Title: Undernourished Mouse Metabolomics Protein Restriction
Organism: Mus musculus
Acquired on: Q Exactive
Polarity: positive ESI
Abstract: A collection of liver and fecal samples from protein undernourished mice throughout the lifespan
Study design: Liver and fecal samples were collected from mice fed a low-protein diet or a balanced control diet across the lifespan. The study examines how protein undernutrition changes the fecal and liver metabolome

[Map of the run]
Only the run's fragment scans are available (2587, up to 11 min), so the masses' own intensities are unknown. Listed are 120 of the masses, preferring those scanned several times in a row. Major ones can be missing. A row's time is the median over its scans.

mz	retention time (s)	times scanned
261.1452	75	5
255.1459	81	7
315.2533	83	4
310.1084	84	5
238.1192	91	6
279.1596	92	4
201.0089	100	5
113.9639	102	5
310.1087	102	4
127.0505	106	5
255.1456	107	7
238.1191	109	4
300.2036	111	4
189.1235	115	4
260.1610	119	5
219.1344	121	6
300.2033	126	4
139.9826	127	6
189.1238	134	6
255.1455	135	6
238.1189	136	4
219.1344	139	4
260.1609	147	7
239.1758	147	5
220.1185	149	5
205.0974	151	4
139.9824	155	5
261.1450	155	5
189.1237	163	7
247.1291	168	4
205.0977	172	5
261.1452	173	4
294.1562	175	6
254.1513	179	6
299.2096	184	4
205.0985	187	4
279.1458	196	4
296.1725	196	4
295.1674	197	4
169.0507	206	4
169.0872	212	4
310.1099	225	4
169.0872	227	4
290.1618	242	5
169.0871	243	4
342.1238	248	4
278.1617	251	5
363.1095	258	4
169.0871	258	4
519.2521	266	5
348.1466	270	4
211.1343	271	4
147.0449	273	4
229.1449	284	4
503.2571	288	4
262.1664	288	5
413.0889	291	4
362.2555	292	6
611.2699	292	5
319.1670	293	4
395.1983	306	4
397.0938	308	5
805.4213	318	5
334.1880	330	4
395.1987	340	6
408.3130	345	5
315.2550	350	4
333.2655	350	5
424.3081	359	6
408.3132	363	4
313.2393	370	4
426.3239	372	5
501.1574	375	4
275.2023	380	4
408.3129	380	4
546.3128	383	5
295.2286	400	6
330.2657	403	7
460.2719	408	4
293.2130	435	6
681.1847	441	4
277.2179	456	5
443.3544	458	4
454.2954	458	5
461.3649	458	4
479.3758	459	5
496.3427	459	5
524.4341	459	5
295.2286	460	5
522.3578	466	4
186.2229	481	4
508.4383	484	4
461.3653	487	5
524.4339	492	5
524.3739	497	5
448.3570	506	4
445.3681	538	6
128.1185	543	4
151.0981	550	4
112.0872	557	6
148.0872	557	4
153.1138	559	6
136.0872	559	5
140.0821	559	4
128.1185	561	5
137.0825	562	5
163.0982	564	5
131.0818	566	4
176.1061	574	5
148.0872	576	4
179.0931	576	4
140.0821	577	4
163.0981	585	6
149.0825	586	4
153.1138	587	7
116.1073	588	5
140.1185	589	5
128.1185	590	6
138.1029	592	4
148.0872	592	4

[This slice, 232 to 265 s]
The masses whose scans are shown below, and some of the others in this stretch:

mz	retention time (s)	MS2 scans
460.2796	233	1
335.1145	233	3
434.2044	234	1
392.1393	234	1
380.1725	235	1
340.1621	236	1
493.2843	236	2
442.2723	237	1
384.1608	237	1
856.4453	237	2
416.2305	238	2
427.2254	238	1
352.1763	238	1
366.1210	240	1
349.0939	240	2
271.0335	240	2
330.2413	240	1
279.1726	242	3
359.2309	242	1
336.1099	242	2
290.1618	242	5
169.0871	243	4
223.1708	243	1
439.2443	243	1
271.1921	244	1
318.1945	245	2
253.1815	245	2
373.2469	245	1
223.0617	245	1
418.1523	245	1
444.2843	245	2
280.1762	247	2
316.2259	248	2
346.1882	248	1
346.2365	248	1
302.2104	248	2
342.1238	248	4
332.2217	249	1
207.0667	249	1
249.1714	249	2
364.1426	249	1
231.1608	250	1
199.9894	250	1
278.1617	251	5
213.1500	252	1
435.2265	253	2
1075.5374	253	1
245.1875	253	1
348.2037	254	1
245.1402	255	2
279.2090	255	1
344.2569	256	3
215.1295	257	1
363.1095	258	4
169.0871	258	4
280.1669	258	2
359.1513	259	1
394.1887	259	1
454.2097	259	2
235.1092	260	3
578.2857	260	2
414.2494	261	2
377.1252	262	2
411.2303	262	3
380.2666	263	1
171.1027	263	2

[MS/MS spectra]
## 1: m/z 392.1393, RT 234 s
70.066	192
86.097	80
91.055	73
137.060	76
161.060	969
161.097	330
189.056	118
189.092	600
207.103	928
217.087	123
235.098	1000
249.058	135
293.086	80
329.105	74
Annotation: Tentative composition C16H26NO8S+. Confidence 0.69.
Assigned peaks: 329.105: C15H21O6S+ (loss of CH5NO2) | 293.086: C15H17O4S+ | 249.058: C13H13O3S+ | 235.098: C13H15O4+ | 217.087: C13H13O3+ | 207.103: C12H15O3+ (loss of C4H11NO5S) | 189.092: C12H13O2+ | 189.056: C11H9O3+ | 161.097: C11H13O+ | 161.060: C10H9O2+ | 137.060: C8H9O2+ | 91.055: C7H7+

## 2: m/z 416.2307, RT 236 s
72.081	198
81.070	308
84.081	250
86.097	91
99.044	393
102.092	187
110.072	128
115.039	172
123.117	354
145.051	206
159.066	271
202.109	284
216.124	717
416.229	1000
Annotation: Likely formula C20H33NO8 ([M+H]+, ion C20H34NO8+). A better scan would help confirm this. Confidence 0.88.
Assigned peaks: 416.229: C20H34NO8+ precursor | 216.124: C10H18NO4+ | 202.109: C9H16NO4+ | 159.066: C7H11O4+ | 145.051: C6H9O4+ | 123.117: C9H15+ | 115.039: C5H7O3+ | 102.092: C5H12NO+ | 99.044: C5H7O2+ | 86.097: C5H12N+ | 84.081: C5H10N+ | 81.070: C6H9+ | 72.081: C4H10N+

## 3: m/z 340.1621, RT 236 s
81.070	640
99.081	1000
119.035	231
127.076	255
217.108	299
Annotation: Likely formula C13H22O9 ([M+NH4]+, ion C13H26NO9+). Confidence 0.84.
Assigned peaks: 217.108: C10H17O5+ (loss of C3H9NO4) | 127.076: C7H11O2+ | 119.035: C4H7O4+ | 99.081: C6H11O+ | 81.070: C6H9+

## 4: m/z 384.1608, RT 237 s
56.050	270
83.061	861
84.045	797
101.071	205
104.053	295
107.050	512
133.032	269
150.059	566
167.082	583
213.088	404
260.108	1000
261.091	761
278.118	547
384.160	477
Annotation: Tentative composition C17H26N3O5S+. Confidence 0.69. Class: Carboxylic acids and derivatives.
Assigned peaks: 384.160: C17H26N3O5S+ precursor | 278.118: C10H20N3O4S+ (loss of C7H6O) | 261.091: C10H17N2O4S+ (loss of C7H9NO) | 260.108: C10H18N3O3S+ (loss of C7H8O2) | 213.088: C9H13N2O4+ (loss of C8H13NOS) | 167.082: C8H11N2O2+ | 150.059: C5H12NO2S+ | 133.032: C5H9O2S+ | 107.050: C7H7O+ | 104.053: C4H10NS+ | 101.071: C4H9N2O+ | 84.045: C4H6NO+ | 83.061: C4H7N2+ | 56.050: C3H6N+

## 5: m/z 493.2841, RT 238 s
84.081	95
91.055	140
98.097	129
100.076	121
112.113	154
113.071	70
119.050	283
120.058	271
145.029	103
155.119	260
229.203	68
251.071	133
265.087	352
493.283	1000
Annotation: Likely formula C28H36N4O4 ([M+H]+, ion C28H37N4O4+). Confidence 0.76.
Assigned peaks: 493.283: C28H37N4O4+ precursor | 265.087: C17H13O3+ | 251.071: C16H11O3+ | 229.203: C11H25N4O+ | 155.119: C8H15N2O+ | 145.029: C9H5O2+ | 120.058: C8H8O+• | 119.050: C8H7O+ | 113.071: C5H9N2O+ | 112.113: C7H14N+ | 100.076: C5H10NO+ | 98.097: C6H12N+ | 91.055: C7H7+ | 84.081: C5H10N+
Structure candidates for C28H36N4O4 [M+H]+, most likely first: O=C1C2c3cc(ccc3OC2c2ccc(O)cc2)C2CC(O)=NCCCN1CCCCNCCCN2, p=0.24 | O=C1CC2NCCCNCCCCN(CCCN1)C(=O)C=Cc1ccc(O)c(c1)Oc1ccc2cc1, p=0.20 | O=C1CC2NCCCNCCCCN(CCCN1)C(=O)C1c3c(cccc32)OC1c1ccc(O)cc1, p=0.06 | O=C1CC2NCCCCNCCCN(CCCN1)C(=O)C1c3cc2ccc3OC1c1ccc(O)cc1, p=0.03 | not listed, p=0.47

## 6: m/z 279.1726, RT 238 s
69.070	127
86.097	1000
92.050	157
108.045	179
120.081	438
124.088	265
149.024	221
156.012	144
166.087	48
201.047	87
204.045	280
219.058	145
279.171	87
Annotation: [M+H]+ of C15H22N2O3; a weak lead is H-Ile-Phe, CCC(C)C(N)C(=O)NC(Cc1ccccc1)C(=O)O or something close to it. Confidence 0.55. Class: Carboxylic acids and derivatives.
Assigned peaks: 279.171: C15H23N2O3+ precursor | 166.087: C9H12NO2+ (loss of C6H11NO) | 149.024: C8H5O3+ (loss of C7H18N2) | 120.081: C8H10N+ (loss of C7H13NO3) | 108.045: C6H6NO+ (loss of C9H17NO2) | 92.050: C6H6N+ (loss of C9H17NO3) | 86.097: C5H12N+ (loss of C10H11NO3) | 69.070: C5H9+
Structure candidates for C15H22N2O3 [M+H]+, most likely first: H-Ile-Phe, CCC(C)C(N)C(=O)NC(Cc1ccccc1)C(=O)O, p=0.26 | H-Leu-Phe-OH, CC(C)CC(N)C(=O)NC(Cc1ccccc1)C(=O)O, p=0.07 | not listed, p=0.67

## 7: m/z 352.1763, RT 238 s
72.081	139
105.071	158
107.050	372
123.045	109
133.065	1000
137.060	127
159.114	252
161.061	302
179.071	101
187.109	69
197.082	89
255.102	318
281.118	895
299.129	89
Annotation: Likely formula C18H22O6 ([M+NH4]+, ion C18H26NO6+). Confidence 0.85.
Assigned peaks: 299.129: C18H19O4+ (loss of 2 H2O + NH3) | 281.118: C18H17O3+ | 255.102: C16H15O3+ | 197.082: C10H13O4+ (loss of C8H13NO2) | 179.071: C10H11O3+ (loss of C8H15NO3) | 161.061: C10H9O2+ (loss of C8H17NO4) | 137.060: C8H9O2+ | 133.065: C9H9O+ | 123.045: C7H7O2+ | 107.050: C7H7O+ | 105.071: C8H9+

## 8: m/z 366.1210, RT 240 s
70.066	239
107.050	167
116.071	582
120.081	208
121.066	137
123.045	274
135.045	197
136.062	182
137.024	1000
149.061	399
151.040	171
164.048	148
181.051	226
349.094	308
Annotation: Tentative composition C17H20NO8+. This ion alone may not settle the call. Confidence 0.69.
Assigned peaks: 349.094: C17H17O8+ (loss of NH3) | 181.051: C9H9O4+ (loss of C8H11NO4) | 164.048: C9H8O3+• | 151.040: C8H7O3+ | 149.061: C9H9O2+ | 137.024: C7H5O3+ | 135.045: C8H7O2+ | 123.045: C7H7O2+ | 121.066: C8H9O+ | 107.050: C7H7O+

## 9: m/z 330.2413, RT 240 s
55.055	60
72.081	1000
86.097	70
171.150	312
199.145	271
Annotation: Likely formula C16H31N3O4 ([M+H]+, ion C16H32N3O4+). Confidence 0.99.
Assigned peaks: 199.145: C10H19N2O2+ (loss of C6H13NO2) | 171.150: C9H19N2O+ (loss of C7H13NO3) | 86.097: C5H12N+ | 72.081: C4H10N+ | 55.055: C4H7+
Structure candidates for C16H31N3O4 [M+H]+, most likely first: Val-Val-Leu, CC(C)CC(NC(=O)C(NC(=O)C(N)C(C)C)C(C)C)C(=O)O, p=0.29 | Val-Val-Ile, CCC(C)C(NC(=O)C(NC(=O)C(N)C(C)C)C(C)C)C(=O)O, p=0.18 | not listed, p=0.53

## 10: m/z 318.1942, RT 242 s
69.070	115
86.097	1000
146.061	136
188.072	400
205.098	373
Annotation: By mass alone: 86.097 C5H12N+, 69.070 C5H9+.

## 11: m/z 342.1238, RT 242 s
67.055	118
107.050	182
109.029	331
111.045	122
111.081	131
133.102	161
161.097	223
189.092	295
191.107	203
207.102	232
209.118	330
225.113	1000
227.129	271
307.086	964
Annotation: Tentative composition C12H24NO8S+. Confidence 0.59.
Assigned peaks: 307.086: C12H19O7S+ (loss of H2O + NH3) | 161.097: C11H13O+ | 133.102: C10H13+ | 111.081: C7H11O+ | 111.045: C6H7O2+ | 109.029: C6H5O2+ | 107.050: C7H7O+ | 67.055: C5H7+
Structure candidates for C12H20O8S [M+NH4]+, most likely first: O=C(O)CCCCCCCC(=O)CC(C(=O)O)S(=O)(=O)O (in silico), p=0.11 | not listed, p=0.89

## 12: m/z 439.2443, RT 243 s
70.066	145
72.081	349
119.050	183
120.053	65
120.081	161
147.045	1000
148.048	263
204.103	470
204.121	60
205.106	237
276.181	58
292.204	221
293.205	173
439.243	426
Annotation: [M+H]+ of C25H31N3O4; a weak lead is Dicoumaroyl Spermidine, O=C(C=Cc1ccc(O)cc1)NCCCCNCCCNC(=O)C=Cc1ccc(O)cc1 or something close to it. The selected precursor is its M+1 isotope peak. Confidence 0.57.

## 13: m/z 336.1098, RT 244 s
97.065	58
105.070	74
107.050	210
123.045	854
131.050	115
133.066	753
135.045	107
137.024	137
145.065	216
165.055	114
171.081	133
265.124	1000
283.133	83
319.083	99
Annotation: Tentative composition C16H18NO7+. Confidence 0.55.
Assigned peaks: 319.083: C16H15O7+ (loss of NH3) | 171.081: C12H11O+ (loss of C4H7NO6) | 165.055: C9H9O3+ (loss of C7H9NO4) | 145.065: C10H9O+ (loss of C6H9NO6) | 137.024: C7H5O3+ (loss of C9H13NO4) | 135.045: C8H7O2+ | 133.066: C9H9O+ | 131.050: C9H7O+ | 123.045: C7H7O2+ | 107.050: C7H7O+ | 105.070: C8H9+ | 97.065: C6H9O+

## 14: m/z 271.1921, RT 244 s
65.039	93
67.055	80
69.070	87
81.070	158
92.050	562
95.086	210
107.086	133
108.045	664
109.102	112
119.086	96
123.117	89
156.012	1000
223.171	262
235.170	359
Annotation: Tentative composition C15H27O4+. Much of the strong signal is not assigned to this ion.

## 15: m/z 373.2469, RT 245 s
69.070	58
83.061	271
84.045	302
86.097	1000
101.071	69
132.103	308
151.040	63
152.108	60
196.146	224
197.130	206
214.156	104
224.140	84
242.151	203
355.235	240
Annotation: Likely formula C17H32N4O5 ([M+H]+, ion C17H33N4O5+). Confidence 0.98.
Assigned peaks: 355.235: C17H31N4O4+ (loss of H2O) | 242.151: C11H20N3O3+ (loss of C6H13NO2) | 224.140: C11H18N3O2+ (loss of C6H15NO3) | 214.156: C10H20N3O2+ (loss of C7H13NO3) | 197.130: C10H17N2O2+ (loss of C7H16N2O3) | 196.146: C10H18N3O+ (loss of C7H15NO4) | 152.108: C9H14NO+ | 151.040: C8H7O3+ | 132.103: C6H14NO2+ | 101.071: C4H9N2O+ | 86.097: C5H12N+ | 84.045: C4H6NO+ | 83.061: C4H7N2+ | 69.070: C5H9+
Structure candidates for C17H32N4O5 [M+H]+, most likely first: Gln-Ile-Leu, CCC(C)C(NC(=O)C(N)CCC(N)=O)C(=O)NC(CC(C)C)C(=O)O, p=0.08 | Gln-Leu-Ile, CCC(C)C(NC(=O)C(CC(C)C)NC(=O)C(N)CCC(N)=O)C(=O)O, p=0.05 | Gln-Leu-Leu, CC(C)CC(NC(=O)C(CC(C)C)NC(=O)C(N)CCC(N)=O)C(=O)O, p=0.05 | not listed, p=0.82

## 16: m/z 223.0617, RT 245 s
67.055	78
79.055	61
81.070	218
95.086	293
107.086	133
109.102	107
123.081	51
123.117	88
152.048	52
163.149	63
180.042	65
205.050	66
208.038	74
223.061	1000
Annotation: Composition C11H11O5+; not identified further. Confidence 0.98.
Assigned peaks: 223.061: C11H11O5+ precursor | 208.038: C10H8O5+• | 205.050: C11H9O4+ (loss of H2O) | 180.042: C9H8O4+• | 152.048: C8H8O3+• | 123.081: C8H11O+ (loss of C3O4) | 107.086: C8H11+ (loss of C3O5) | 79.055: C6H7+ (loss of C5H4O5) | 67.055: C5H7+ (loss of C6H4O5)

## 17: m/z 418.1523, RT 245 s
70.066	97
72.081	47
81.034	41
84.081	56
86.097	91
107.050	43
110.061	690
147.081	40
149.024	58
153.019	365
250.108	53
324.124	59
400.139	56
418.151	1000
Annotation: Likely formula C21H23NO8 ([M+H]+, ion C21H24NO8+). A better scan would help confirm this. Confidence 0.71.
Assigned peaks: 418.151: C21H24NO8+ precursor | 400.139: C21H22NO7+ (loss of H2O) | 324.124: C19H18NO4+ (loss of C2H6O4) | 250.108: C13H16NO4+ (loss of C8H8O4) | 153.019: C7H5O4+ | 149.024: C8H5O3+ | 147.081: C10H11O+ | 110.061: C6H8NO+ | 107.050: C7H7O+ | 86.097: C5H12N+ | 84.081: C5H10N+ | 81.034: C5H5O+ | 72.081: C4H10N+ | 70.066: C4H8N+

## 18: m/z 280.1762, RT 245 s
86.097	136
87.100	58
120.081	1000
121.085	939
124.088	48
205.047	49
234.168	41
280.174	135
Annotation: [M+H]+ of C15H22N2O3; a weak lead is H-Ile-Phe, CCC(C)C(N)C(=O)NC(Cc1ccccc1)C(=O)O or something close to it. Confidence 0.65. Class: Carboxylic acids and derivatives. The selected precursor is its M+1 isotope peak.

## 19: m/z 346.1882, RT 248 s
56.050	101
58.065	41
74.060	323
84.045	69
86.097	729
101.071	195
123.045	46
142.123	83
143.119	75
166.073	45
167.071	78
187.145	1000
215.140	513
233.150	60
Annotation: By mass alone: 143.119 C7H15N2O+, 142.123 C8H16NO+, 101.071 C4H9N2O+, 86.097 C5H12N+, 84.045 C4H6NO+, 74.060 C3H8NO+, 56.050 C3H6N+.

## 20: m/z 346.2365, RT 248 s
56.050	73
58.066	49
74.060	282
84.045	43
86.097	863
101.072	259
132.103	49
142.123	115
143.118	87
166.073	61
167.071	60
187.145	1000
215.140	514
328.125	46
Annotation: Likely formula C16H31N3O5 ([M+H]+, ion C16H32N3O5+). Confidence 0.99. Class: Polypeptides.
Assigned peaks: 215.140: C10H19N2O3+ (loss of C6H13NO2) | 187.145: C9H19N2O2+ (loss of C7H13NO3) | 167.071: C9H11O3+ | 143.118: C7H15N2O+ | 142.123: C8H16NO+ | 132.103: C6H14NO2+ | 101.072: C4H9N2O+ | 86.097: C5H12N+ | 84.045: C4H6NO+ | 74.060: C3H8NO+ | 58.066: C3H8N+ | 56.050: C3H6N+
Structure candidates for C16H31N3O5 [M+H]+, most likely first: Thr-Ile-Ile, CCC(C)C(NC(=O)C(NC(=O)C(N)C(C)O)C(C)CC)C(=O)O, p=0.13 | Thr-Ile-Leu, CCC(C)C(NC(=O)C(N)C(C)O)C(=O)NC(CC(C)C)C(=O)O, p=0.07 | Thr-Leu-Ile, CCC(C)C(NC(=O)C(CC(C)C)NC(=O)C(N)C(C)O)C(=O)O, p=0.05 | not listed, p=0.75

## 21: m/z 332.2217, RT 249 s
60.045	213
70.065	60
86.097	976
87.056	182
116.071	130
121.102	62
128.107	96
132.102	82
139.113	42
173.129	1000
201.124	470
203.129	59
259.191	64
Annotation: Likely formula C15H29N3O5 ([M+H]+, ion C15H30N3O5+). Confidence 0.97. Class: Carboxylic acids and derivatives.
Assigned peaks: 259.191: C14H27O4+ (loss of CH3N3O) | 201.124: C9H17N2O3+ (loss of C6H13NO2) | 173.129: C8H17N2O2+ (loss of C7H13NO3) | 139.113: C9H15O+ (loss of C6H15N3O4) | 132.102: C6H14NO2+ | 128.107: C7H14NO+ | 121.102: C9H13+ | 116.071: C5H10NO2+ | 87.056: C3H7N2O+ | 86.097: C5H12N+ | 70.065: C4H8N+ | 60.045: C2H6NO+
Structure candidates for C15H29N3O5 [M+H]+, most likely first: Ser-Ile-Ile, CCC(C)C(NC(=O)C(NC(=O)C(N)CO)C(C)CC)C(=O)O, p=0.16 | Ser-Ile-Leu, CCC(C)C(NC(=O)C(N)CO)C(=O)NC(CC(C)C)C(=O)O, p=0.10 | Ser-Leu-Leu, CC(C)CC(NC(=O)C(CC(C)C)NC(=O)C(N)CO)C(=O)O, p=0.04 | Ser-Leu-Ile, CCC(C)C(NC(=O)C(CC(C)C)NC(=O)C(N)CO)C(=O)O, p=0.04 | not listed, p=0.66

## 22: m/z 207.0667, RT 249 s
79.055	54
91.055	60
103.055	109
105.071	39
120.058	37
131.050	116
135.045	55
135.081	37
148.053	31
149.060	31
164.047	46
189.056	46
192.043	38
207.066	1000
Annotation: Composition C11H11O4+; not identified further. Confidence 1.00.
Assigned peaks: 207.066: C11H11O4+ precursor | 192.043: C10H8O4+• | 189.056: C11H9O3+ (loss of H2O) | 164.047: C9H8O3+• | 149.060: C9H9O2+ (loss of C2H2O2) | 148.053: C9H8O2+• | 135.081: C9H11O+ (loss of C2O3) | 135.045: C8H7O2+ (loss of C3H4O2) | 131.050: C9H7O+ (loss of C2H4O3) | 120.058: C8H8O+• | 105.071: C8H9+ (loss of C3H2O4) | 103.055: C8H7+ (loss of C3H4O4) | 91.055: C7H7+ (loss of C4H4O4) | 79.055: C6H7+ (loss of C5H4O4)

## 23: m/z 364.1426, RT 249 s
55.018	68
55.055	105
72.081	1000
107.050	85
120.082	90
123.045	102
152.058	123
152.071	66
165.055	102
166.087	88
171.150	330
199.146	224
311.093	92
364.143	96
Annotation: Likely formula C15H25NO7S ([M+H]+, ion C15H26NO7S+). A better scan would help confirm this. Confidence 0.73.
Assigned peaks: 364.143: C15H26NO7S+ precursor | 166.087: C9H12NO2+ (loss of C6H14O5S) | 165.055: C9H9O3+ | 152.071: C8H10NO2+ | 123.045: C7H7O2+ | 120.082: C8H10N+ | 107.050: C7H7O+ | 72.081: C4H10N+ | 55.055: C4H7+ | 55.018: C3H3O+
Structure candidates for C15H25NO7S [M+H]+, most likely first: NC(CSC(CC(=O)CCCCCCCC(=O)O)C(=O)O)C(=O)O (in silico), p=0.12 | not listed, p=0.88

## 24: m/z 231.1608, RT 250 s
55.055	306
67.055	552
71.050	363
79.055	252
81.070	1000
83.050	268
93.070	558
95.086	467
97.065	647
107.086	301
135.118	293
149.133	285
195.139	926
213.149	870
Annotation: Likely formula C12H22O4 ([M+H]+, ion C12H23O4+). Confidence 0.85.
Assigned peaks: 213.149: C12H21O3+ (loss of H2O) | 195.139: C12H19O2+ (loss of 2 H2O) | 149.133: C11H17+ | 135.118: C10H15+ | 107.086: C8H11+ | 97.065: C6H9O+ (loss of C6H14O3) | 95.086: C7H11+ (loss of C5H12O4) | 93.070: C7H9+ | 83.050: C5H7O+ (loss of C7H16O3) | 81.070: C6H9+ (loss of C6H14O4) | 79.055: C6H7+ | 71.050: C4H7O+ (loss of C8H16O3) | 67.055: C5H7+ (loss of C7H16O4) | 55.055: C4H7+ (loss of C8H16O4)
Structure candidates for C12H22O4 [M+H]+, most likely first: Dodecanedioic acid, O=C(O)CCCCCCCCCCC(=O)O, p=0.26 | not listed, p=0.74

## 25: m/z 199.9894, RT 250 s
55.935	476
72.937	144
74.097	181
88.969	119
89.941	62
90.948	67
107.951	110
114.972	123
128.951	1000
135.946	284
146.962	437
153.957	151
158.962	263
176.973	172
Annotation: Likely inorganic or metal-containing ion. Confidence 0.80.

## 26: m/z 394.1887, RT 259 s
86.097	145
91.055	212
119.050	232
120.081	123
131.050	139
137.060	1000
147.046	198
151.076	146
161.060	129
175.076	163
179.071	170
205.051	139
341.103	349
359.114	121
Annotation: Likely formula C20H24O7 ([M+NH4]+, ion C20H28NO7+). Confidence 0.98.
Assigned peaks: 205.051: C11H9O4+ (loss of C9H19NO3) | 179.071: C10H11O3+ | 175.076: C11H11O2+ | 161.060: C10H9O2+ | 151.076: C9H11O2+ | 147.046: C9H7O2+ | 137.060: C8H9O2+ | 131.050: C9H7O+ | 119.050: C8H7O+ | 91.055: C7H7+
Structure candidates for C20H24O7 [M+NH4]+, most likely first: COc1cc(C(O)C(CO)Oc2ccc(C=CCO)cc2OC)ccc1O, p=0.44 | COc1cc(C=CCO)cc(OC(CO)C(O)c2ccc(O)c(OC)c2)c1, p=0.06 | COc1cc(C(O)C(CO)Oc2cccc(OC)c2C=CCO)ccc1O, p=0.03 | not listed, p=0.47

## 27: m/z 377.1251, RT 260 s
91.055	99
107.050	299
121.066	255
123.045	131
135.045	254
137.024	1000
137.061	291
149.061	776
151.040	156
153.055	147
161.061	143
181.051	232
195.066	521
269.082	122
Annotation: Likely formula C19H20O8 ([M+H]+, ion C19H21O8+). Confidence 0.84.
Assigned peaks: 269.082: C16H13O4+ (loss of C3H8O4) | 195.066: C10H11O4+ (loss of C9H10O4) | 181.051: C9H9O4+ (loss of C10H12O4) | 161.061: C10H9O2+ | 153.055: C8H9O3+ | 151.040: C8H7O3+ | 149.061: C9H9O2+ | 137.061: C8H9O2+ | 137.024: C7H5O3+ | 135.045: C8H7O2+ | 123.045: C7H7O2+ | 121.066: C8H9O+ | 107.050: C7H7O+ | 91.055: C7H7+

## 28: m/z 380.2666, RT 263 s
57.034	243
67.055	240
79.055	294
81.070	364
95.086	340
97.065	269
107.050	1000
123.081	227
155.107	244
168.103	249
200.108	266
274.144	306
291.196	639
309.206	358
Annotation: Composition C18H38NO7+; not identified further. Confidence 0.98.
Assigned peaks: 309.206: C18H29O4+ | 291.196: C18H27O3+ | 200.108: C13H14NO+ | 168.103: C9H14NO2+ | 155.107: C9H15O2+ | 123.081: C8H11O+ | 107.050: C7H7O+ | 97.065: C6H9O+ | 95.086: C7H11+ | 81.070: C6H9+ | 79.055: C6H7+ | 67.055: C5H7+ | 57.034: C3H5O+

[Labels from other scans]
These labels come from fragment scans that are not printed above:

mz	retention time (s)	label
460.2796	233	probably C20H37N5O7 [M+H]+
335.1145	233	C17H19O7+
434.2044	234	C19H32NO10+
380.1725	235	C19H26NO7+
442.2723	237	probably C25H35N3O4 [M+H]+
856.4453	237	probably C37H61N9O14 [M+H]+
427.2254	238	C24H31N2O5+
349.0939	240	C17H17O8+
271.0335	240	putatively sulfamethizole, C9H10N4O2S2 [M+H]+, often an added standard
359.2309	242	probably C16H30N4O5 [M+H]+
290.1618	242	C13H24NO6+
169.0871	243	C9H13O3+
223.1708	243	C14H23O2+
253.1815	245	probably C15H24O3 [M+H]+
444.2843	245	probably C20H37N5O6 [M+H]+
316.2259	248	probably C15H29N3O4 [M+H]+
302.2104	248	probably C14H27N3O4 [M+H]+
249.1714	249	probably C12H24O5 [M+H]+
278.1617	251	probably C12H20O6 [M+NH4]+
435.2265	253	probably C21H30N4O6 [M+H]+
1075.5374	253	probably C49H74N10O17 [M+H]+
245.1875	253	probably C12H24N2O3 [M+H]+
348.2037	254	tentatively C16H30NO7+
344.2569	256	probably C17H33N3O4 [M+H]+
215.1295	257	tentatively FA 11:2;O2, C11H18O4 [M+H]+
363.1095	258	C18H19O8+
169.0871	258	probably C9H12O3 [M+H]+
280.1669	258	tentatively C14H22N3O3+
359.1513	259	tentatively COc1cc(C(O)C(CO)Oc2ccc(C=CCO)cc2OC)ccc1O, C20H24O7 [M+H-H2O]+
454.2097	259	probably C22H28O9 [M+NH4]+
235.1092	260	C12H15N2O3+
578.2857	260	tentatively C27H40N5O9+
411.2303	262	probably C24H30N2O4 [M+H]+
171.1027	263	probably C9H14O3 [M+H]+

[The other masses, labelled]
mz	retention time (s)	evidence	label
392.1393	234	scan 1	tentatively C16H26NO8S+
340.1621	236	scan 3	probably C13H22O9 [M+NH4]+
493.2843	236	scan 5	probably C28H36N4O4 [M+H]+
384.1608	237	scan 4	tentatively C17H26N3O5S+
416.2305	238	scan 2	probably C20H33NO8 [M+H]+
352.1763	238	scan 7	probably C18H22O6 [M+NH4]+
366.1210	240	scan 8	tentatively C17H20NO8+
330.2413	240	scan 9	probably C16H31N3O4 [M+H]+
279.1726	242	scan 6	tentatively H-Ile-Phe or an isomer, C15H22N2O3 [M+H]+
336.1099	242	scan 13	tentatively C16H18NO7+
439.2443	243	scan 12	perhaps an isotope peak of C25H32N3O4+
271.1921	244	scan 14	tentatively C15H27O4+ (the spectrum may be mixed)
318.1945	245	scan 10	unknown
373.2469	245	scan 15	probably C17H32N4O5 [M+H]+
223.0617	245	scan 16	C11H11O5+
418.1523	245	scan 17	probably C21H23NO8 [M+H]+
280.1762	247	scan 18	perhaps an isotope peak of C15H23N2O3+
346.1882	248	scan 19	unknown
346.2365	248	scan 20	probably C16H31N3O5 [M+H]+
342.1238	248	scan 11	tentatively C12H24NO8S+
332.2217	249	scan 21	probably C15H29N3O5 [M+H]+
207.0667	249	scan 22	C11H11O4+
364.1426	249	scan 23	probably C15H25NO7S [M+H]+
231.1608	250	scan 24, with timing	probably [M+H-H2O]+ of the molecule that gives 249.1714 (C12H24O5)
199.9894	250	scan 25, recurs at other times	probably an inorganic or metal-containing ion (perhaps background, or a peak's tail)
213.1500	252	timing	probably [M+H-2H2O]+ of the molecule that gives 249.1714 (C12H24O5)
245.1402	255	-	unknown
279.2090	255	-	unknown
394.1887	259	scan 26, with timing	probably [M+NH4]+ of the molecule that gives 359.1513 (tentatively COc1cc(C(O)C(CO)Oc2ccc(C=CCO)cc2OC)ccc1O)
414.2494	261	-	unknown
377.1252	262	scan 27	probably C19H20O8 [M+H]+
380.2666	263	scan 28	C18H38NO7+

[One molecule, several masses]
- At 249 s, 3 masses probably come from one molecule, C12H24O5: 249.1714 [M+H]+, 231.1608 [M+H-H2O]+ and 213.1500 [M+H-2H2O]+.
- At 259 s, 2 masses probably come from one molecule, tentatively COc1cc(C(O)C(CO)Oc2ccc(C=CCO)cc2OC)ccc1O (C20H24O7): 359.1513 [M+H-H2O]+ and 394.1887 [M+NH4]+.